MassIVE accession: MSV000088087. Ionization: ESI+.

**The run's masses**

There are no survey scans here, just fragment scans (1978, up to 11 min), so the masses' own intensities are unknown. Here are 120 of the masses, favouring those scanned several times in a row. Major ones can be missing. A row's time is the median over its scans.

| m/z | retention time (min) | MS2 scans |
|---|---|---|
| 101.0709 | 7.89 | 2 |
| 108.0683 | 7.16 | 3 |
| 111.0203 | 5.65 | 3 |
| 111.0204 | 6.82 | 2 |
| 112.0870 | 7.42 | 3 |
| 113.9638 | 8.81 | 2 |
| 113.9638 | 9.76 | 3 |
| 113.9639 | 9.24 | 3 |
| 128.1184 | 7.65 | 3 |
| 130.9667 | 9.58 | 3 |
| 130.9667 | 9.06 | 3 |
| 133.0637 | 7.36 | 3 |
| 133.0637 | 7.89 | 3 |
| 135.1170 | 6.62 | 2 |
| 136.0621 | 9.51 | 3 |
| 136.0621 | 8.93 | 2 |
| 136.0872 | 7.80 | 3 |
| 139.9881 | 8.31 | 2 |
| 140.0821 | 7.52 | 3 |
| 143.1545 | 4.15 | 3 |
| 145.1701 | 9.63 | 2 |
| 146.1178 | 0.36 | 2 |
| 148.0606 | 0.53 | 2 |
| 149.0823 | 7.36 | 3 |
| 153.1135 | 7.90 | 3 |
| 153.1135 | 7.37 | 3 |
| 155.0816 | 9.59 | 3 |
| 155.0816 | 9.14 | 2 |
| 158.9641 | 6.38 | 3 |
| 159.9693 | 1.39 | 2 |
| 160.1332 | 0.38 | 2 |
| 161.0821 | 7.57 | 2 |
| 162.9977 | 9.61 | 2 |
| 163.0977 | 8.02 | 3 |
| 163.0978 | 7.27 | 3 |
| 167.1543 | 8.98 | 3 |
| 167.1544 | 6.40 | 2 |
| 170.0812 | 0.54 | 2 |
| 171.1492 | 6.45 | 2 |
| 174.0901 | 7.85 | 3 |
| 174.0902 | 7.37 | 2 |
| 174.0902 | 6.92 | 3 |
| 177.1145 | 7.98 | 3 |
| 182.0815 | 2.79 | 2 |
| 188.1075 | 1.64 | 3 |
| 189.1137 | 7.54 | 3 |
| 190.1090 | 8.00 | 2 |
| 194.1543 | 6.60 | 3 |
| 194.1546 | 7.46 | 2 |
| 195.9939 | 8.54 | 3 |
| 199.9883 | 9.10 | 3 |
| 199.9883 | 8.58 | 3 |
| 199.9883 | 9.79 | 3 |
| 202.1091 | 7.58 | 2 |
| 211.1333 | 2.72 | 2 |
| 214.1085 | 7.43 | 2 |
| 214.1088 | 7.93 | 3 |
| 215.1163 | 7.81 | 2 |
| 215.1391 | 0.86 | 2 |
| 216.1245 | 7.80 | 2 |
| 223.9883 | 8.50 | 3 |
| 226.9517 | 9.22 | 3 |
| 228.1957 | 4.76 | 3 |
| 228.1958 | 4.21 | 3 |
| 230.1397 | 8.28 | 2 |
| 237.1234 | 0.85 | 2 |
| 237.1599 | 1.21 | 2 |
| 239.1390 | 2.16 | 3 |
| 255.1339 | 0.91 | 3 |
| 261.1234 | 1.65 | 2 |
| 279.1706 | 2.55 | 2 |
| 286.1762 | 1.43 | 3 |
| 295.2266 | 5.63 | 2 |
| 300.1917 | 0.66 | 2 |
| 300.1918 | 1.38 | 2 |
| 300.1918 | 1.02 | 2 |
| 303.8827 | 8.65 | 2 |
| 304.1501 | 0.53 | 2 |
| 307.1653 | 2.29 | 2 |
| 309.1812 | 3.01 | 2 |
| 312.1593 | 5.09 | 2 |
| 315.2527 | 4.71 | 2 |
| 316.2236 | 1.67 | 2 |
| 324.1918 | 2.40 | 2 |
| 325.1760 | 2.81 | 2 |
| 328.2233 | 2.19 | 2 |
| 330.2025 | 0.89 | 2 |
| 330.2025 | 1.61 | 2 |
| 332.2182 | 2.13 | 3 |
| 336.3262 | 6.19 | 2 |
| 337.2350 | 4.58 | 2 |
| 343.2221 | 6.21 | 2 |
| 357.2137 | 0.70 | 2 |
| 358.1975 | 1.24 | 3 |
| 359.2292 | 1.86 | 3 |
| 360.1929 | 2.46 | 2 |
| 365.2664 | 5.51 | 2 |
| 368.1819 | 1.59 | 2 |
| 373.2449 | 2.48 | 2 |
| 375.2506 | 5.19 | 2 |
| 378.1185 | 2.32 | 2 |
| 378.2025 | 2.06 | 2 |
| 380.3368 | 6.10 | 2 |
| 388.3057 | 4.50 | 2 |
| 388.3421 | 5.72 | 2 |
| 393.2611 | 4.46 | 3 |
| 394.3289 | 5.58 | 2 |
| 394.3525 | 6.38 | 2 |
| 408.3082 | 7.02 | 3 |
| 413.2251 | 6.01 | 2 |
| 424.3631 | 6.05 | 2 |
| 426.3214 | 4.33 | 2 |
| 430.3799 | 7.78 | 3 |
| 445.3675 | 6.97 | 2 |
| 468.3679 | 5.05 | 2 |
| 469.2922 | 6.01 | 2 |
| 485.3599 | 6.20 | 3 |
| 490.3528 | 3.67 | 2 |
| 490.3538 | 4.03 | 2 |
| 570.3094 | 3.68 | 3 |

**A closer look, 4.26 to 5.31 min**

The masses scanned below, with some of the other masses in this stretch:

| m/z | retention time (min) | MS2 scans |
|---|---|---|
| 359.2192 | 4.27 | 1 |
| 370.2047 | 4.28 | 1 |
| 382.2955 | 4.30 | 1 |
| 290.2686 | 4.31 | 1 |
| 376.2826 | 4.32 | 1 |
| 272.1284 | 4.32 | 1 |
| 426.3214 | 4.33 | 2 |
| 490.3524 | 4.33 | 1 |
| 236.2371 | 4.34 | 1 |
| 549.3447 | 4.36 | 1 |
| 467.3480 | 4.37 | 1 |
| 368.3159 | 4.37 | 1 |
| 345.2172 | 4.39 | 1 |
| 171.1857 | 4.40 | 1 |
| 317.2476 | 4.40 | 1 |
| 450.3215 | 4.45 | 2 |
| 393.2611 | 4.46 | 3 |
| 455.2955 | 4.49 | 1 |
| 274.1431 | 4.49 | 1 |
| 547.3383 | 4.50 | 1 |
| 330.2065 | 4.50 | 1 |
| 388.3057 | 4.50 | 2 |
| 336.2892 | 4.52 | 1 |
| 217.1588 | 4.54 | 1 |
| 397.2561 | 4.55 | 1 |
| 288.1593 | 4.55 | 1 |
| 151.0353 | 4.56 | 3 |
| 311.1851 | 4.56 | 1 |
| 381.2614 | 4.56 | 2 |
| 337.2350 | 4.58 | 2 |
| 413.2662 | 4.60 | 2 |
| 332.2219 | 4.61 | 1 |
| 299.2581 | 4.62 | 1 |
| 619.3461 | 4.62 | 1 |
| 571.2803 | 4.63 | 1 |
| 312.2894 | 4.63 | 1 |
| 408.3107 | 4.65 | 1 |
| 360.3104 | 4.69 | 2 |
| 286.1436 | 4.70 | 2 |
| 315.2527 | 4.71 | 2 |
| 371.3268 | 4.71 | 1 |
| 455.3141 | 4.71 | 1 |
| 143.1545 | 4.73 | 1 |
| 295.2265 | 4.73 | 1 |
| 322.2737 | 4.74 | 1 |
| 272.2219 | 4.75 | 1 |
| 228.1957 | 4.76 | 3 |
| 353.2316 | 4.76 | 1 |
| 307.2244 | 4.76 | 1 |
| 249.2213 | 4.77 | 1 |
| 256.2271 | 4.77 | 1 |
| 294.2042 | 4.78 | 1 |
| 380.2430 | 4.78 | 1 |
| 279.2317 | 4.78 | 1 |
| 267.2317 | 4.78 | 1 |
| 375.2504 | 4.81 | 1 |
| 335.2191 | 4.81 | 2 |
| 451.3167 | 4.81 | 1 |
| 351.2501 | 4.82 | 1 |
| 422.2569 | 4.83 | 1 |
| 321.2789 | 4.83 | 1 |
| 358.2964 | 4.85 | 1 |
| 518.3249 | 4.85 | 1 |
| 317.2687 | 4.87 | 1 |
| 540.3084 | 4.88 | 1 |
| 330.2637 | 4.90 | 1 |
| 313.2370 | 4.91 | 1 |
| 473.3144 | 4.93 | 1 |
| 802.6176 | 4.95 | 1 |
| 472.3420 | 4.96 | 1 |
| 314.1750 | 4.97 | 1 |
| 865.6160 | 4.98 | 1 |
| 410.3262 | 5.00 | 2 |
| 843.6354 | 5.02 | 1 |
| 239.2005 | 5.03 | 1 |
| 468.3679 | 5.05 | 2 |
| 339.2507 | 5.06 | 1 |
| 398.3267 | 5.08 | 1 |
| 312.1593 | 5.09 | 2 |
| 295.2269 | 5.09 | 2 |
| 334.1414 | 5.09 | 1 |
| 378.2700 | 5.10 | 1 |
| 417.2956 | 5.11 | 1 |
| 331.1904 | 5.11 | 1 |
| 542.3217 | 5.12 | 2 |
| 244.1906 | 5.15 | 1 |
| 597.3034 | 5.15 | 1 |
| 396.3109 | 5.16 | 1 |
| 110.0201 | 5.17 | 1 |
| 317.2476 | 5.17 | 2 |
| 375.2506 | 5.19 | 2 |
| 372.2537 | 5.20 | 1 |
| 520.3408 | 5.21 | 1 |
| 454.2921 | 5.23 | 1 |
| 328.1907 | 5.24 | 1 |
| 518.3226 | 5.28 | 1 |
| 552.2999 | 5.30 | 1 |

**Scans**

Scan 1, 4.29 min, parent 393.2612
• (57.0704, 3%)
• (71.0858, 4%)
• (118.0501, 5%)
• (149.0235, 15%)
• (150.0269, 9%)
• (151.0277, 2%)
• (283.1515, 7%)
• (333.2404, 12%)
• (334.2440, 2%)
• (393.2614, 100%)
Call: Ion C21H38NaO5+, likely [M+Na]+ of C21H38O5; structure open.

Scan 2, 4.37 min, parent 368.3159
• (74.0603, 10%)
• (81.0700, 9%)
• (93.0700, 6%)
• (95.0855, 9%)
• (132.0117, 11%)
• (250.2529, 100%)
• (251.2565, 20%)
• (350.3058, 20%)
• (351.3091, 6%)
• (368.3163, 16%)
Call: Ion formula C22H42NO3+; adduct and structure open.
Peak formulas, by exact mass: 368.3163 C22H42NO3+ precursor | 350.3058 C22H40NO2+ (loss of H2O) | 250.2529 C17H32N+ | 95.0855 C7H11+ | 93.0700 C7H9+ | 81.0700 C6H9+ | 74.0603 C3H8NO+

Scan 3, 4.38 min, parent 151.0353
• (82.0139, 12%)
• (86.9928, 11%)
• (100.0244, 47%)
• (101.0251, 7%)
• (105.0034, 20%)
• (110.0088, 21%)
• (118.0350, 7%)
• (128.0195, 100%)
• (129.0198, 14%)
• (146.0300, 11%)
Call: Probably not a sample metabolite as such: magnesium adduct ion, MgC5H7N2O2+.

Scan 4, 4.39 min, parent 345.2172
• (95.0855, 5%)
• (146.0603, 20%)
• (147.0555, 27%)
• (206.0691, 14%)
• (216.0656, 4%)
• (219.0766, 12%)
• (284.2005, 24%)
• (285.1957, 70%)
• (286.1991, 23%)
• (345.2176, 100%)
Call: Ion C20H29N2O3+, likely [M+H]+ of C20H28N2O3; structure open.
Peak formulas, by exact mass: 345.2176 C20H29N2O3+ precursor | 285.1957 C18H25N2O+ (loss of C2H4O2) | 284.2005 C19H26NO+ (loss of CH3NO2) | 219.0766 C11H11N2O3+ | 216.0656 C12H10NO3+ | 206.0691 C10H10N2O3+• | 147.0555 C8H7N2O+ | 146.0603 C9H8NO+ | 95.0855 C7H11+

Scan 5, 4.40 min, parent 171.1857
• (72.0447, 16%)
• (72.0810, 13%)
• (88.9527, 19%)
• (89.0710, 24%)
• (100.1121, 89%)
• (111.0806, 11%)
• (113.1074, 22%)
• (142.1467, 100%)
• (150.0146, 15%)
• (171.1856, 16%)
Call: Ion C10H23N2+, likely [M+H]+ of C10H22N2; structure open.
Peak formulas, by exact mass: 171.1856 C10H23N2+ precursor | 113.1074 C6H13N2+ (loss of C4H10) | 100.1121 C6H14N+ (loss of C4H9N) | 72.0810 C4H10N+ (loss of C6H13N)

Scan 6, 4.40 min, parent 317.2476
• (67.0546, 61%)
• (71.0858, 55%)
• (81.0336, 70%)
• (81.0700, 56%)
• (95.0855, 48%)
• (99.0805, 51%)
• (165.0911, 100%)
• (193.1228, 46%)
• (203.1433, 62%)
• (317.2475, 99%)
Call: Ion formula C21H33O2+; adduct and structure open.
Peak formulas, by exact mass: 317.2475 C21H33O2+ precursor | 203.1433 C14H19O+ | 193.1228 C12H17O2+ | 165.0911 C10H13O2+ | 99.0805 C6H11O+ | 95.0855 C7H11+ | 81.0700 C6H9+ | 81.0336 C5H5O+ | 71.0858 C5H11+ | 67.0546 C5H7+

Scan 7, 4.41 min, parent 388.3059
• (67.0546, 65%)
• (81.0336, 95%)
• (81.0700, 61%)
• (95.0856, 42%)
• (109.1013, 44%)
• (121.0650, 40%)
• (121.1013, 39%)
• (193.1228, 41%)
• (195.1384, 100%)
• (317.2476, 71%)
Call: Appears at about the same time as scan 1, and together they fit one molecule, C21H38O5, as [M+Na]+ there and [M+NH4]+ here. So this ion is probably C21H42NO5+.
Peak formulas, by exact mass: 317.2476 C21H33O2+ | 195.1384 C12H19O2+ | 193.1228 C12H17O2+ | 121.1013 C9H13+ | 121.0650 C8H9O+ | 109.1013 C8H13+ | 95.0856 C7H11+ | 81.0700 C6H9+ | 81.0336 C5H5O+ | 67.0546 C5H7+

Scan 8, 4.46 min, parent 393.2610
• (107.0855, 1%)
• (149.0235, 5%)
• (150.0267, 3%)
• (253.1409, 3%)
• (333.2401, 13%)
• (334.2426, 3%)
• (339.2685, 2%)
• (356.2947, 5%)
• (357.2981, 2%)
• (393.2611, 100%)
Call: Ion C21H38NaO5+, likely [M+Na]+ of C21H38O5; structure open.

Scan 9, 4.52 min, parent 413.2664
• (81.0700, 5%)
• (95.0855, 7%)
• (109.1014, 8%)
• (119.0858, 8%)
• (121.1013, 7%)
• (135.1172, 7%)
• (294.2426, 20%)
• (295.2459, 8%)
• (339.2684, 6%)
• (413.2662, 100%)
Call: Tentative composition C24H38NaO4+.
Peak formulas, by exact mass: 413.2662 C24H38NaO4+ precursor | 339.2684 C24H35O+ | 135.1172 C10H15+ | 121.1013 C9H13+ | 119.0858 C9H11+ | 109.1014 C8H13+ | 95.0855 C7H11+ | 81.0700 C6H9+

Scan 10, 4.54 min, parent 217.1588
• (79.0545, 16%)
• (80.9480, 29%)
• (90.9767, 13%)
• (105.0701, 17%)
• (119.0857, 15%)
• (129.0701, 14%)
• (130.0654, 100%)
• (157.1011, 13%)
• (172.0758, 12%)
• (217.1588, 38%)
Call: Ion formula C15H21O+; adduct and structure open.

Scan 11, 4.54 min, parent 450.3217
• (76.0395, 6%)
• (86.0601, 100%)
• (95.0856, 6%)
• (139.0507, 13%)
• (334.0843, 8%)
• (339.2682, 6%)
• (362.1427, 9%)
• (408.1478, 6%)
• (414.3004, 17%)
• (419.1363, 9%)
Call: Ion formula C26H44NO5+; adduct and structure open.
Ranked candidates for C26H43NO5 [M+H]+: 26% glycodeoxycholic acid, CC(CCC(=O)NCC(=O)O)C1CCC2C3CCC4CC(O)CCC4(C)C3CC(O)C12C | 74% none of these
Peak formulas, by exact mass: 414.3004 C26H40NO3+ (loss of 2 H2O) | 339.2682 C24H35O+ | 95.0856 C7H11+ | 86.0601 C4H8NO+ | 76.0395 C2H6NO2+

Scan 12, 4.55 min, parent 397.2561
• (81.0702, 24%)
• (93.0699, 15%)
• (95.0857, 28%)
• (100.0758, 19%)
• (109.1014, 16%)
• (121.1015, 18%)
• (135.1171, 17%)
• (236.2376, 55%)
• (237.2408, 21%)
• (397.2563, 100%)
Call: Low-mass fragments fit 135.1171 C10H15+, 121.1015 C9H13+, 109.1014 C8H13+, 100.0758 C5H10NO+, 95.0857 C7H11+, 93.0699 C7H9+, 81.0702 C6H9+.

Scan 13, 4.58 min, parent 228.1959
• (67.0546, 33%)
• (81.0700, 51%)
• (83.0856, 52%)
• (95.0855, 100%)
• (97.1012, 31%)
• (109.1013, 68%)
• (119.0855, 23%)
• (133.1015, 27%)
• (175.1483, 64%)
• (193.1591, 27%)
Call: Ion formula C13H26NO2+; adduct and structure open.
Peak formulas, by exact mass: 193.1591 C13H21O+ (loss of H2O + NH3) | 175.1483 C13H19+ (loss of 2 H2O + NH3) | 133.1015 C10H13+ | 119.0855 C9H11+ | 109.1013 C8H13+ | 97.1012 C7H13+ | 95.0855 C7H11+ | 83.0856 C6H11+ | 81.0700 C6H9+ | 67.0546 C5H7+

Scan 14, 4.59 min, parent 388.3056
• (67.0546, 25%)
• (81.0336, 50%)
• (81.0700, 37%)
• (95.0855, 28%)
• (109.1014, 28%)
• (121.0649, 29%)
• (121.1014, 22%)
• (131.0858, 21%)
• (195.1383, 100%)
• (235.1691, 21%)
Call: This mass peaks at the same time as that of scan 1, and the two masses fit one molecule, C21H38O5, as [M+Na]+ there and [M+NH4]+ here. The ion is then C21H42NO5+.
Peak formulas, by exact mass: 195.1383 C12H19O2+ | 131.0858 C10H11+ | 121.1014 C9H13+ | 121.0649 C8H9O+ | 109.1014 C8H13+ | 95.0855 C7H11+ | 81.0700 C6H9+ | 81.0336 C5H5O+ | 67.0546 C5H7+

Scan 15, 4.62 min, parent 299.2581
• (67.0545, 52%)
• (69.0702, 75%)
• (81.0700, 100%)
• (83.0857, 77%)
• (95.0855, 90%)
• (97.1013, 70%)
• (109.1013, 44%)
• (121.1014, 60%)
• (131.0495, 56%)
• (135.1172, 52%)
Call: Low-mass fragments fit 109.1013 C8H13+, 97.1013 C7H13+, 95.0855 C7H11+, 83.0857 C6H11+, 81.0700 C6H9+, 69.0702 C5H9+, 67.0545 C5H7+.

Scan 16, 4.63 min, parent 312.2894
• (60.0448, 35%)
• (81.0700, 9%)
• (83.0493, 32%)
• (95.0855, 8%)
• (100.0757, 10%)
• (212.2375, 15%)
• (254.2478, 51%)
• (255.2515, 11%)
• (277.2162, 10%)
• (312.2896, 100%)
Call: Tentative composition C19H38NO2+.
Peak formulas, by exact mass: 312.2896 C19H38NO2+ precursor | 254.2478 C16H32NO+ (loss of C3H6O) | 212.2375 C14H30N+ | 100.0757 C5H10NO+ | 95.0855 C7H11+ | 83.0493 C5H7O+ | 81.0700 C6H9+ | 60.0448 C2H6NO+

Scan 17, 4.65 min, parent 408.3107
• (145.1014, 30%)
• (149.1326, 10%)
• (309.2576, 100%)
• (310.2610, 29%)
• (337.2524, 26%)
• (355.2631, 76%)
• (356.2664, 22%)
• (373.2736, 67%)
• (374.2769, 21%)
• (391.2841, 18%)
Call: Formula C24H38O4, ion [M+NH4]+. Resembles 12-Ketolithocholic acid (CC(CCC(=O)O)C1CCC2C3CCC4CC(O)CCC4(C)C3CC(=O)C12C) but not peak for peak; possibly an isomer. Class: Lipids and lipid-like molecules > Steroids and steroid derivatives.
Peak formulas, by exact mass: 391.2841 C24H39O4+ (loss of NH3) | 373.2736 C24H37O3+ (loss of H2O + NH3) | 355.2631 C24H35O2+ (loss of 2 H2O + NH3) | 337.2524 C24H33O+ | 309.2576 C23H33+ | 149.1326 C11H17+ | 145.1014 C11H13+

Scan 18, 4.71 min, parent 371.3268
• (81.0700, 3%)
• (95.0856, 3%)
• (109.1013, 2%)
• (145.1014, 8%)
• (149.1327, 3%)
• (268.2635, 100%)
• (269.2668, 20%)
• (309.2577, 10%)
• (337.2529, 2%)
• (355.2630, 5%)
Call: Tentative composition C21H43N2O3+.
Peak formulas, by exact mass: 268.2635 C17H34NO+ | 145.1014 C11H13+

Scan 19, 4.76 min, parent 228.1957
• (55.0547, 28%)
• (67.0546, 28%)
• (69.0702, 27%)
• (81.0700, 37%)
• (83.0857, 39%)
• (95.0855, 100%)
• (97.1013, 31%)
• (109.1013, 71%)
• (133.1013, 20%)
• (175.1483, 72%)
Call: Ion formula C13H26NO2+; adduct and structure open.
Peak formulas, by exact mass: 175.1483 C13H19+ (loss of 2 H2O + NH3) | 133.1013 C10H13+ | 109.1013 C8H13+ | 97.1013 C7H13+ | 95.0855 C7H11+ | 83.0857 C6H11+ | 81.0700 C6H9+ | 69.0702 C5H9+ | 67.0546 C5H7+ | 55.0547 C4H7+

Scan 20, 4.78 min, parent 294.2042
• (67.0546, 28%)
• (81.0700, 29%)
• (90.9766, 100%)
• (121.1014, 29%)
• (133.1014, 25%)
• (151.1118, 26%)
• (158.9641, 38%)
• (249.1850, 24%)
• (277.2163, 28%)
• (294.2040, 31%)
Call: Ion C15H29NNaO3+, likely [M+Na]+ of C15H29NO3; structure open. This ion alone may not settle the call.
Peak formulas, by exact mass: 294.2040 C15H29NNaO3+ precursor | 151.1118 C10H15O+ | 133.1014 C10H13+ | 121.1014 C9H13+ | 81.0700 C6H9+ | 67.0546 C5H7+

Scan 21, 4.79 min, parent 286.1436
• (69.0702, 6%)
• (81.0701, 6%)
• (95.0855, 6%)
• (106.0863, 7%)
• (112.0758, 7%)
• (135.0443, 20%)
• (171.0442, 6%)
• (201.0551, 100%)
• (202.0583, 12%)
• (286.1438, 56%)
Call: Tentative: Piperine (C17H19NO3, [M+H]+), O=C(C=CC=Cc1ccc2c(c1)OCO2)N1CCCCC1, or a close isomer.
Peak formulas, by exact mass: 286.1438 C17H20NO3+ precursor | 201.0551 C12H9O3+ (loss of C5H11N) | 171.0442 C11H7O2+ | 135.0443 C8H7O2+ | 112.0758 C6H10NO+ | 69.0702 C5H9+

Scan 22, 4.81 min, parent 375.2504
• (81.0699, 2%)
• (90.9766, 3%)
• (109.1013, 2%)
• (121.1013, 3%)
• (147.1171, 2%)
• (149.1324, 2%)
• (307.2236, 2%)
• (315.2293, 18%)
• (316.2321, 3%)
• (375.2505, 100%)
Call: Ion C21H36NaO4+, likely [M+Na]+ of C21H36O4; structure open.
Peak formulas, by exact mass: 375.2505 C21H36NaO4+ precursor | 315.2293 C19H32NaO2+ (loss of C2H4O2) | 307.2236 C17H32NaO3+ (loss of C4H4O) | 149.1324 C11H17+ | 147.1171 C11H15+ | 121.1013 C9H13+ | 109.1013 C8H13+ | 81.0699 C6H9+

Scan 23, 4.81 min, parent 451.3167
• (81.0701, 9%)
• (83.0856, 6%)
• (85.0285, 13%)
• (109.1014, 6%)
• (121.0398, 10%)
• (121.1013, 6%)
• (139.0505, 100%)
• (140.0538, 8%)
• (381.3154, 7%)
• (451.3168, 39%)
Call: Low-mass fragments fit 139.0505 C6H7N2O2+, 121.1013 C9H13+, 109.1014 C8H13+, 85.0285 C4H5O2+, 83.0856 C6H11+, 81.0701 C6H9+.

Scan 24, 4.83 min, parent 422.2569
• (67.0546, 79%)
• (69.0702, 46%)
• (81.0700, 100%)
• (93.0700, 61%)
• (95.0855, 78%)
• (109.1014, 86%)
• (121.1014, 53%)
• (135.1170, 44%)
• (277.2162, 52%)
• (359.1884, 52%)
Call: Tentative composition C20H40NO6S+.
Peak formulas, by exact mass: 359.1884 C18H31O5S+ | 277.2162 C18H29O2+ | 135.1170 C10H15+ | 121.1014 C9H13+ | 109.1014 C8H13+ | 95.0855 C7H11+ | 93.0700 C7H9+ | 81.0700 C6H9+ | 69.0702 C5H9+ | 67.0546 C5H7+

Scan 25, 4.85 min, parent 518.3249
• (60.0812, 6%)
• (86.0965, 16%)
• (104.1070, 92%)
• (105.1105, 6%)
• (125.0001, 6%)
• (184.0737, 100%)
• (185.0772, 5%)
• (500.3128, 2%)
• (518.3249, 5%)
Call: Fragments are those of a lysophosphatidylcholine. Mass fits LPC 18:3, C26H48NO7P, as [M+H]+.
Peak formulas, by exact mass: 518.3249 C26H49NO7P+ precursor | 184.0737 C5H15NO4P+ | 125.0001 C2H6O4P+ | 104.1070 C5H14NO+ | 86.0965 C5H12N+ | 60.0812 C3H10N+

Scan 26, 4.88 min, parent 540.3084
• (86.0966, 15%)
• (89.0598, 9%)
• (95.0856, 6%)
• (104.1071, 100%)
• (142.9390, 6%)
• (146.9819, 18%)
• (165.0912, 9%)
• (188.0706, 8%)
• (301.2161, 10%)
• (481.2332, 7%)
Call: Elutes with scan 25, and the two masses fit one molecule, C26H48NO7P, as [M+H]+ there and [M+Na]+ here. Tentatively the lipid LPC 18:3 (C26H48NO7P, [M+Na]+).
Peak formulas, by exact mass: 481.2332 C23H39NaO7P+ (loss of C3H9N) | 301.2161 C20H29O2+ | 188.0706 C11H10NO2+ | 165.0912 C10H13O2+ | 146.9819 C2H5NaO4P+ | 104.1071 C5H14NO+ | 95.0856 C7H11+ | 86.0966 C5H12N+

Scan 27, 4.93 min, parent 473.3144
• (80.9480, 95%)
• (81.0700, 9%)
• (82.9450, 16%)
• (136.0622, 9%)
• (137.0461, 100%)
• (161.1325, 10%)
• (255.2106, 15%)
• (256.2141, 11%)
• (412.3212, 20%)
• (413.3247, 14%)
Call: Low-mass fragments fit 161.1325 C12H17+, 137.0461 C5H5N4O+, 136.0622 C5H6N5+, 81.0700 C6H9+.

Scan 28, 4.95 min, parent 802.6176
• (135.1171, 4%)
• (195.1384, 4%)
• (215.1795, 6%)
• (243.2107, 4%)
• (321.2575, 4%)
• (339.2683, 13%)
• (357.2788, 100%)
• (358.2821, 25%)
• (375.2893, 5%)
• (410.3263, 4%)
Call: Tentative composition C48H84NO8+. This ion alone may not settle the call.
Peak formulas, by exact mass: 375.2893 C24H39O3+ | 357.2788 C24H37O2+ | 339.2683 C24H35O+ | 321.2575 C24H33+ | 243.2107 C18H27+ | 215.1795 C16H23+ | 195.1384 C12H19O2+ | 135.1171 C10H15+

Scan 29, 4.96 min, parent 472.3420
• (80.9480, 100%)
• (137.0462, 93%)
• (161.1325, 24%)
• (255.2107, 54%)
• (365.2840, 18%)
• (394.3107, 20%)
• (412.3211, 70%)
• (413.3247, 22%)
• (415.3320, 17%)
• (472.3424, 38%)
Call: Ion formula C29H46NO4+; adduct and structure open.

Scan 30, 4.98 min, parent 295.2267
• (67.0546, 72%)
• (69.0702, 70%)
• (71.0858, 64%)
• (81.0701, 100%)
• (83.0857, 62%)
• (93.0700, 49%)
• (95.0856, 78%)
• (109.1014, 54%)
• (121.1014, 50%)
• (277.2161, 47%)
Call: Ion formula C18H31O3+; adduct and structure open.
Peak formulas, by exact mass: 277.2161 C18H29O2+ (loss of H2O) | 121.1014 C9H13+ | 109.1014 C8H13+ | 95.0856 C7H11+ | 93.0700 C7H9+ | 83.0857 C6H11+ | 81.0701 C6H9+ | 71.0858 C5H11+ | 69.0702 C5H9+ | 67.0546 C5H7+

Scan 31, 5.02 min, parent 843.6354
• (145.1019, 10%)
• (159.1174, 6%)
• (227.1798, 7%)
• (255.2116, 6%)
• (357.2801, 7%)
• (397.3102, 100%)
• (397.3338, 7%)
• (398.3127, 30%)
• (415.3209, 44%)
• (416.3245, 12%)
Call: Low-mass fragments fit 159.1174 C12H15+, 145.1019 C11H13+.

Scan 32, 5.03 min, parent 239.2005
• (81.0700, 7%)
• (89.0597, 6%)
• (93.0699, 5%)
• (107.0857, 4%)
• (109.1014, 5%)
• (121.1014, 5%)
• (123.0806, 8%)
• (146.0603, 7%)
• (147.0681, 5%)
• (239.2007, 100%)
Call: Ion C15H27O2+, likely [M+H]+ of C15H26O2; structure open.
Peak formulas, by exact mass: 239.2007 C15H27O2+ precursor | 123.0806 C8H11O+ | 121.1014 C9H13+ | 109.1014 C8H13+ | 107.0857 C8H11+ | 93.0699 C7H9+ | 81.0700 C6H9+

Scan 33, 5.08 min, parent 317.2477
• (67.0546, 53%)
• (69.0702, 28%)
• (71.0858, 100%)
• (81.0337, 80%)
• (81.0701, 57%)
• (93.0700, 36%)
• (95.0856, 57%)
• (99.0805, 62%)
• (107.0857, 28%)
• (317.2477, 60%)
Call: Low-mass fragments fit 107.0857 C8H11+, 99.0805 C6H11O+, 95.0856 C7H11+, 93.0700 C7H9+, 81.0701 C6H9+, 81.0337 C5H5O+, 71.0858 C5H11+, 69.0702 C5H9+, 67.0546 C5H7+.

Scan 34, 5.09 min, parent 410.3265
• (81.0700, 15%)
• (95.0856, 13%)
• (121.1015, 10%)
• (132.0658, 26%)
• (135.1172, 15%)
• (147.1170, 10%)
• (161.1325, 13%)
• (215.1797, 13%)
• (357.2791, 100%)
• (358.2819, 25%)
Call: Ion formula C24H44NO4+; adduct and structure open.
Peak formulas, by exact mass: 357.2791 C24H37O2+ (loss of 2 H2O + NH3) | 215.1797 C16H23+ | 161.1325 C12H17+ | 147.1170 C11H15+ | 135.1172 C10H15+ | 121.1015 C9H13+ | 95.0856 C7H11+ | 81.0700 C6H9+

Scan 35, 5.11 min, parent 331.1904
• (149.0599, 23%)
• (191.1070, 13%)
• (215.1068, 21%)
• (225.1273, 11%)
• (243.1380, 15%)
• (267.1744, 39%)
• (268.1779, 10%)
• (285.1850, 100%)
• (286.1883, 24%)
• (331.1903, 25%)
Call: Tentative: carnosol (C20H26O4, [M+H]+), CC(C)c1cc2c(c(O)c1O)C13CCCC(C)(C)C1CC2OC3=O, or a close isomer.
Peak formulas, by exact mass: 331.1903 C20H27O4+ precursor | 285.1850 C19H25O2+ (loss of CH2O2) | 267.1744 C19H23O+ (loss of CH2O2 + H2O) | 243.1380 C16H19O2+ (loss of C4H8O2) | 225.1273 C16H17O+ | 215.1068 C14H15O2+ | 191.1070 C12H15O2+

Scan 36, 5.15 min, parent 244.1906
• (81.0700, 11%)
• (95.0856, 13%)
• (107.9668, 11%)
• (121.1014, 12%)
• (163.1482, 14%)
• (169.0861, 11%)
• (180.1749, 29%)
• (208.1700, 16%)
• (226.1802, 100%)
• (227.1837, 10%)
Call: Ion C13H26NO3+, likely [M+H]+ of C13H25NO3; structure open. Class: Fatty Acyls.
Ranked candidates for C13H25NO3 [M+H]+: 21% 13-amino-13-oxotridecanoic acid, NC(=O)CCCCCCCCCCCC(=O)O (in silico) | 79% none of these
Peak formulas, by exact mass: 226.1802 C13H24NO2+ (loss of H2O) | 208.1700 C13H22NO+ (loss of 2 H2O) | 180.1749 C12H22N+ (loss of CH2O2 + H2O) | 163.1482 C12H19+ | 121.1014 C9H13+ | 95.0856 C7H11+ | 81.0700 C6H9+

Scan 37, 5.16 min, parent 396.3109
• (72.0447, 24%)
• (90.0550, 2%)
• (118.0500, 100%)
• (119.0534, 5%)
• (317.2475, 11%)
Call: Tentative composition C23H42NO4+.
Peak formulas, by exact mass: 317.2475 C21H33O2+ | 118.0500 C4H8NO3+ | 72.0447 C3H6NO+

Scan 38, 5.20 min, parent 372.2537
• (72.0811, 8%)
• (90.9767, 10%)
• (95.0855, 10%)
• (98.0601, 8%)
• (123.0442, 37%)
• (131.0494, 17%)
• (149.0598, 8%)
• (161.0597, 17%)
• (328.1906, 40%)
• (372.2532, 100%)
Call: Ion C23H34NO3+, likely [M+H]+ of C23H33NO3; structure open.
Ranked candidates for C23H33NO3 [M+H]+: 12% CC(C)CNC(=O)C=CC=CCCCCCCC=Cc1ccc(O)c(O)c1 (in silico) | 4% CC(C)CNC(=O)C=CCCCCCCCC=Cc1ccc2c(c1)OCO2 | 3% O=C(C=CCCCCCCCCC=Cc1ccc(O)c(O)c1)N1CCCC1 (in silico) | 81% none of these
Peak formulas, by exact mass: 372.2532 C23H34NO3+ precursor | 328.1906 C20H26NO3+ (loss of C3H8) | 161.0597 C10H9O2+ | 149.0598 C9H9O2+ | 131.0494 C9H7O+ | 123.0442 C7H7O2+ | 98.0601 C5H8NO+ | 95.0855 C7H11+ | 72.0811 C4H10N+

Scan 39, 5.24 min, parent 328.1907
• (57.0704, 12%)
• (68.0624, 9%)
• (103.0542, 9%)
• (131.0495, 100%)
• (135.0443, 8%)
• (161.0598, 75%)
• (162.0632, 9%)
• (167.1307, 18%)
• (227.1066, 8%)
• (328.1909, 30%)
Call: Ion formula C20H26NO3+; adduct and structure open.
Peak formulas, by exact mass: 328.1909 C20H26NO3+ precursor | 227.1066 C15H15O2+ | 161.0598 C10H9O2+ | 135.0443 C8H7O2+ | 131.0495 C9H7O+ | 103.0542 C8H7+ | 57.0704 C4H9+

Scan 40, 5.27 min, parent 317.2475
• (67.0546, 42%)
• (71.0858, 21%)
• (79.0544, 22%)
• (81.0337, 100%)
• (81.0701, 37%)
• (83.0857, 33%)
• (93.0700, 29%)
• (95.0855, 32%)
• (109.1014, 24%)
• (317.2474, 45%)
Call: Ion formula C21H33O2+; adduct and structure open.
Peak formulas, by exact mass: 317.2474 C21H33O2+ precursor | 109.1014 C8H13+ | 95.0855 C7H11+ | 93.0700 C7H9+ | 83.0857 C6H11+ | 81.0701 C6H9+ | 81.0337 C5H5O+ | 79.0544 C6H7+ | 71.0858 C5H11+ | 67.0546 C5H7+

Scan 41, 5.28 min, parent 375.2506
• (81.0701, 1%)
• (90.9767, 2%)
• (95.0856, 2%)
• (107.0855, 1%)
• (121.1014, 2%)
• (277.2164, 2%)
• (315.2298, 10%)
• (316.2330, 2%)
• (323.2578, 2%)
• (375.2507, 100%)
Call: Ion C21H36NaO4+, likely [M+Na]+ of C21H36O4; structure open.
Peak formulas, by exact mass: 375.2507 C21H36NaO4+ precursor | 323.2578 C20H35O3+ (loss of CHNaO) | 315.2298 C19H32NaO2+ (loss of C2H4O2) | 277.2164 C18H29O2+ (loss of C3H7NaO2) | 121.1014 C9H13+ | 107.0855 C8H11+ | 95.0856 C7H11+ | 81.0701 C6H9+

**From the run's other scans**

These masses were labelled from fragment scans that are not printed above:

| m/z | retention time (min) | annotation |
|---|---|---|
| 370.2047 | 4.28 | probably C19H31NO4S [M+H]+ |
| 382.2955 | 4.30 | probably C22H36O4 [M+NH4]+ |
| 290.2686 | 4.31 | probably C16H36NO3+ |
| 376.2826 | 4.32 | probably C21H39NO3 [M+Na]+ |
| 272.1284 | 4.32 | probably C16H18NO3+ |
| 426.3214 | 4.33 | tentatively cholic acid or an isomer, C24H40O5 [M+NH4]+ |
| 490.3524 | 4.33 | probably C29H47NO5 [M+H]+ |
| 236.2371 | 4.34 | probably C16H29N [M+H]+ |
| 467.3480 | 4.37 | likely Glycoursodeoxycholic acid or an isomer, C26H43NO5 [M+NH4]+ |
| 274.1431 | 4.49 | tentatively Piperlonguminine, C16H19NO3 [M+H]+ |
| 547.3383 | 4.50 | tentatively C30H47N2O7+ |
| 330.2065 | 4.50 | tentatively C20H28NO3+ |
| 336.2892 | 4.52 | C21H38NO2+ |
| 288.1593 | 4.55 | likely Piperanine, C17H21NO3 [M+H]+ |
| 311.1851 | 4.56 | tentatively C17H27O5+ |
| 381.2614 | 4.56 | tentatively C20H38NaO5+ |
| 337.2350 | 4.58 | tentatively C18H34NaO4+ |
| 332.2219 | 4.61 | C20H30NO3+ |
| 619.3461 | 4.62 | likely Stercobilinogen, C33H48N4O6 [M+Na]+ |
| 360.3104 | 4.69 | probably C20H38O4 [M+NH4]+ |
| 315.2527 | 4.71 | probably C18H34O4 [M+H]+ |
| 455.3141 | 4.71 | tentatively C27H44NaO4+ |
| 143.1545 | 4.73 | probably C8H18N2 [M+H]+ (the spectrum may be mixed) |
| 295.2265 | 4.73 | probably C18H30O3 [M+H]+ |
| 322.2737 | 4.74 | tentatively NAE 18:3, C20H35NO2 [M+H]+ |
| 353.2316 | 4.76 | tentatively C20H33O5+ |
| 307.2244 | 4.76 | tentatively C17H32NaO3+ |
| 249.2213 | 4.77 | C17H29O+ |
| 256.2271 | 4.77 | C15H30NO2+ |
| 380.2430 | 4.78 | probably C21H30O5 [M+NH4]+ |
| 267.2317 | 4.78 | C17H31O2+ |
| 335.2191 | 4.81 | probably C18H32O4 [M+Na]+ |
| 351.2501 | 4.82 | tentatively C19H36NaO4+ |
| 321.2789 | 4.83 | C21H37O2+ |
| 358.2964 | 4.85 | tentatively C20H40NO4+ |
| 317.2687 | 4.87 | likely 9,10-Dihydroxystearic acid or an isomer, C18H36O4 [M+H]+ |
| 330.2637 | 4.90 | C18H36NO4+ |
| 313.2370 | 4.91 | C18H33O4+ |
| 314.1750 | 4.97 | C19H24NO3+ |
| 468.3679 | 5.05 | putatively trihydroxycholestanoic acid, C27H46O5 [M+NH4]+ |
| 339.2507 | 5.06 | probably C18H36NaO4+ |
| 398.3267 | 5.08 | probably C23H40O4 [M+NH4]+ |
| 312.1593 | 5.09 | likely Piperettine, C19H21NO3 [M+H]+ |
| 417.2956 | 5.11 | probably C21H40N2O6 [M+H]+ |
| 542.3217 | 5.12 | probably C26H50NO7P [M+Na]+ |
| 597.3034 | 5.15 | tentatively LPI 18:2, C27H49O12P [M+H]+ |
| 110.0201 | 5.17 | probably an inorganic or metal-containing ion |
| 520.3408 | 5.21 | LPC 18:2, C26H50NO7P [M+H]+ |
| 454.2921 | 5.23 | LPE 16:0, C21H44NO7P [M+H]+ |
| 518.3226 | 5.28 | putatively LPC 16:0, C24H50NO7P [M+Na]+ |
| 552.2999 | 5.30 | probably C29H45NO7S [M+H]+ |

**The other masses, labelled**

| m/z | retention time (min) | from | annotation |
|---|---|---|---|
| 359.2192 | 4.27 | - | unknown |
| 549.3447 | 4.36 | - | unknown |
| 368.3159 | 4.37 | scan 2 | C22H42NO3+ |
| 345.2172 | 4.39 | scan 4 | probably C20H28N2O3 [M+H]+ |
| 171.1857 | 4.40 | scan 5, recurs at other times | probably C10H22N2 [M+H]+ (perhaps background, or a peak's tail) |
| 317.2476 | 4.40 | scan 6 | C21H33O2+ |
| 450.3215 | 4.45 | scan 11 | C26H44NO5+ |
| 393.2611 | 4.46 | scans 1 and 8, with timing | probably [M+Na]+ of the molecule that gives 388.3057 (C21H38O5) |
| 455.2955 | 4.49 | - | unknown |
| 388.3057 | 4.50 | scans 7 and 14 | probably C21H38O5 [M+NH4]+ |
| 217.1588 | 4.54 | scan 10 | probably C15H21O+ |
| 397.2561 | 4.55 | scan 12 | unknown |
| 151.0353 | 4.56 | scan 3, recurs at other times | probably a magnesium adduct ion (perhaps background, or a peak's tail) |
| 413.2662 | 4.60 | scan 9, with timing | probably [M+Na]+ of the molecule that gives 408.3107 (tentatively 12-Ketolithocholic acid or an isomer) |
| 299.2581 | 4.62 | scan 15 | unknown |
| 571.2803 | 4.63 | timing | probably [2M+H]+ of the molecule that gives 286.1436 (tentatively Piperine or an isomer) |
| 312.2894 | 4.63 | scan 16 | tentatively C19H38NO2+ |
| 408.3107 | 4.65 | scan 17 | tentatively 12-Ketolithocholic acid or an isomer, C24H38O4 [M+NH4]+ |
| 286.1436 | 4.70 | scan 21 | tentatively Piperine or an isomer, C17H19NO3 [M+H]+ |
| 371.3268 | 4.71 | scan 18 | tentatively C21H43N2O3+ |
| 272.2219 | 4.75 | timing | probably [M+H]+ of the molecule that gives 294.2042 (C15H29NO3) |
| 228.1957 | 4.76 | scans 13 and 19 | C13H26NO2+ |
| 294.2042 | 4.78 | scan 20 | probably C15H29NO3 [M+Na]+ |
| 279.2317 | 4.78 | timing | probably [M+H-2H2O]+ of the molecule that gives 315.2527 (C18H34O4) |
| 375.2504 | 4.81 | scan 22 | probably C21H36O4 [M+Na]+ |
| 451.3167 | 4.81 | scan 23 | unknown |
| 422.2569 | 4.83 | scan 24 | tentatively C20H40NO6S+ |
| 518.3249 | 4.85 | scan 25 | LPC 18:3, C26H48NO7P [M+H]+ |
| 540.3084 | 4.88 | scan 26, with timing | probably [M+Na]+ of the molecule that gives 518.3249 (LPC 18:3) |
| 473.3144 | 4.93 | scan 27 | unknown |
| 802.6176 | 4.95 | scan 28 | tentatively C48H84NO8+ |
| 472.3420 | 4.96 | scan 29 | probably C29H46NO4+ |
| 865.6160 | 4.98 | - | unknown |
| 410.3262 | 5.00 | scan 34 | C24H44NO4+ |
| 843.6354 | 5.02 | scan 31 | unknown |
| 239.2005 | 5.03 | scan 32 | probably C15H26O2 [M+H]+ |
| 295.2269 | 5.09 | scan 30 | C18H31O3+ |
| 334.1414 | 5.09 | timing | probably [M+Na]+ of the molecule that gives 312.1593 (likely Piperettine) |
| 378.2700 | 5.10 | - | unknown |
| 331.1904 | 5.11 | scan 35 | tentatively carnosol or an isomer, C20H26O4 [M+H]+ |
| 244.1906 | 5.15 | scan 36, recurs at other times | probably C13H25NO3 [M+H]+ (perhaps background, or a peak's tail) |
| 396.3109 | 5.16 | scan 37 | tentatively C23H42NO4+ |
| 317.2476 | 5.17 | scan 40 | C21H33O2+ |
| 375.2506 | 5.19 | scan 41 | probably C21H36O4 [M+Na]+ |
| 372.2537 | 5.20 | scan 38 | probably C23H33NO3 [M+H]+ |
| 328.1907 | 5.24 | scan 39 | C20H26NO3+ |

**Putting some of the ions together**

- At 4.50 min, 2 masses probably come from one molecule, C21H38O5: 388.3057 [M+NH4]+ and 393.2611 [M+Na]+.
- At 4.65 min, 2 masses probably come from one molecule, tentatively 12-Ketolithocholic acid or an isomer (C24H38O4): 408.3107 [M+NH4]+ and 413.2662 [M+Na]+.
- At 4.70 min, 2 masses probably come from one molecule, tentatively Piperine or an isomer (C17H19NO3): 286.1436 [M+H]+ and 571.2803 [2M+H]+.
- At 4.71 min, 2 masses probably come from one molecule, C18H34O4: 315.2527 [M+H]+ and 279.2317 [M+H-2H2O]+.
- At 4.78 min, 2 masses probably come from one molecule, C15H29NO3: 294.2042 [M+Na]+ and 272.2219 [M+H]+.
- At 4.85 min, 2 masses probably come from one molecule, LPC 18:3 (C26H48NO7P): 518.3249 [M+H]+ and 540.3084 [M+Na]+.
- At 5.09 min, 2 masses probably come from one molecule, likely Piperettine (C19H21NO3): 312.1593 [M+H]+ and 334.1414 [M+Na]+.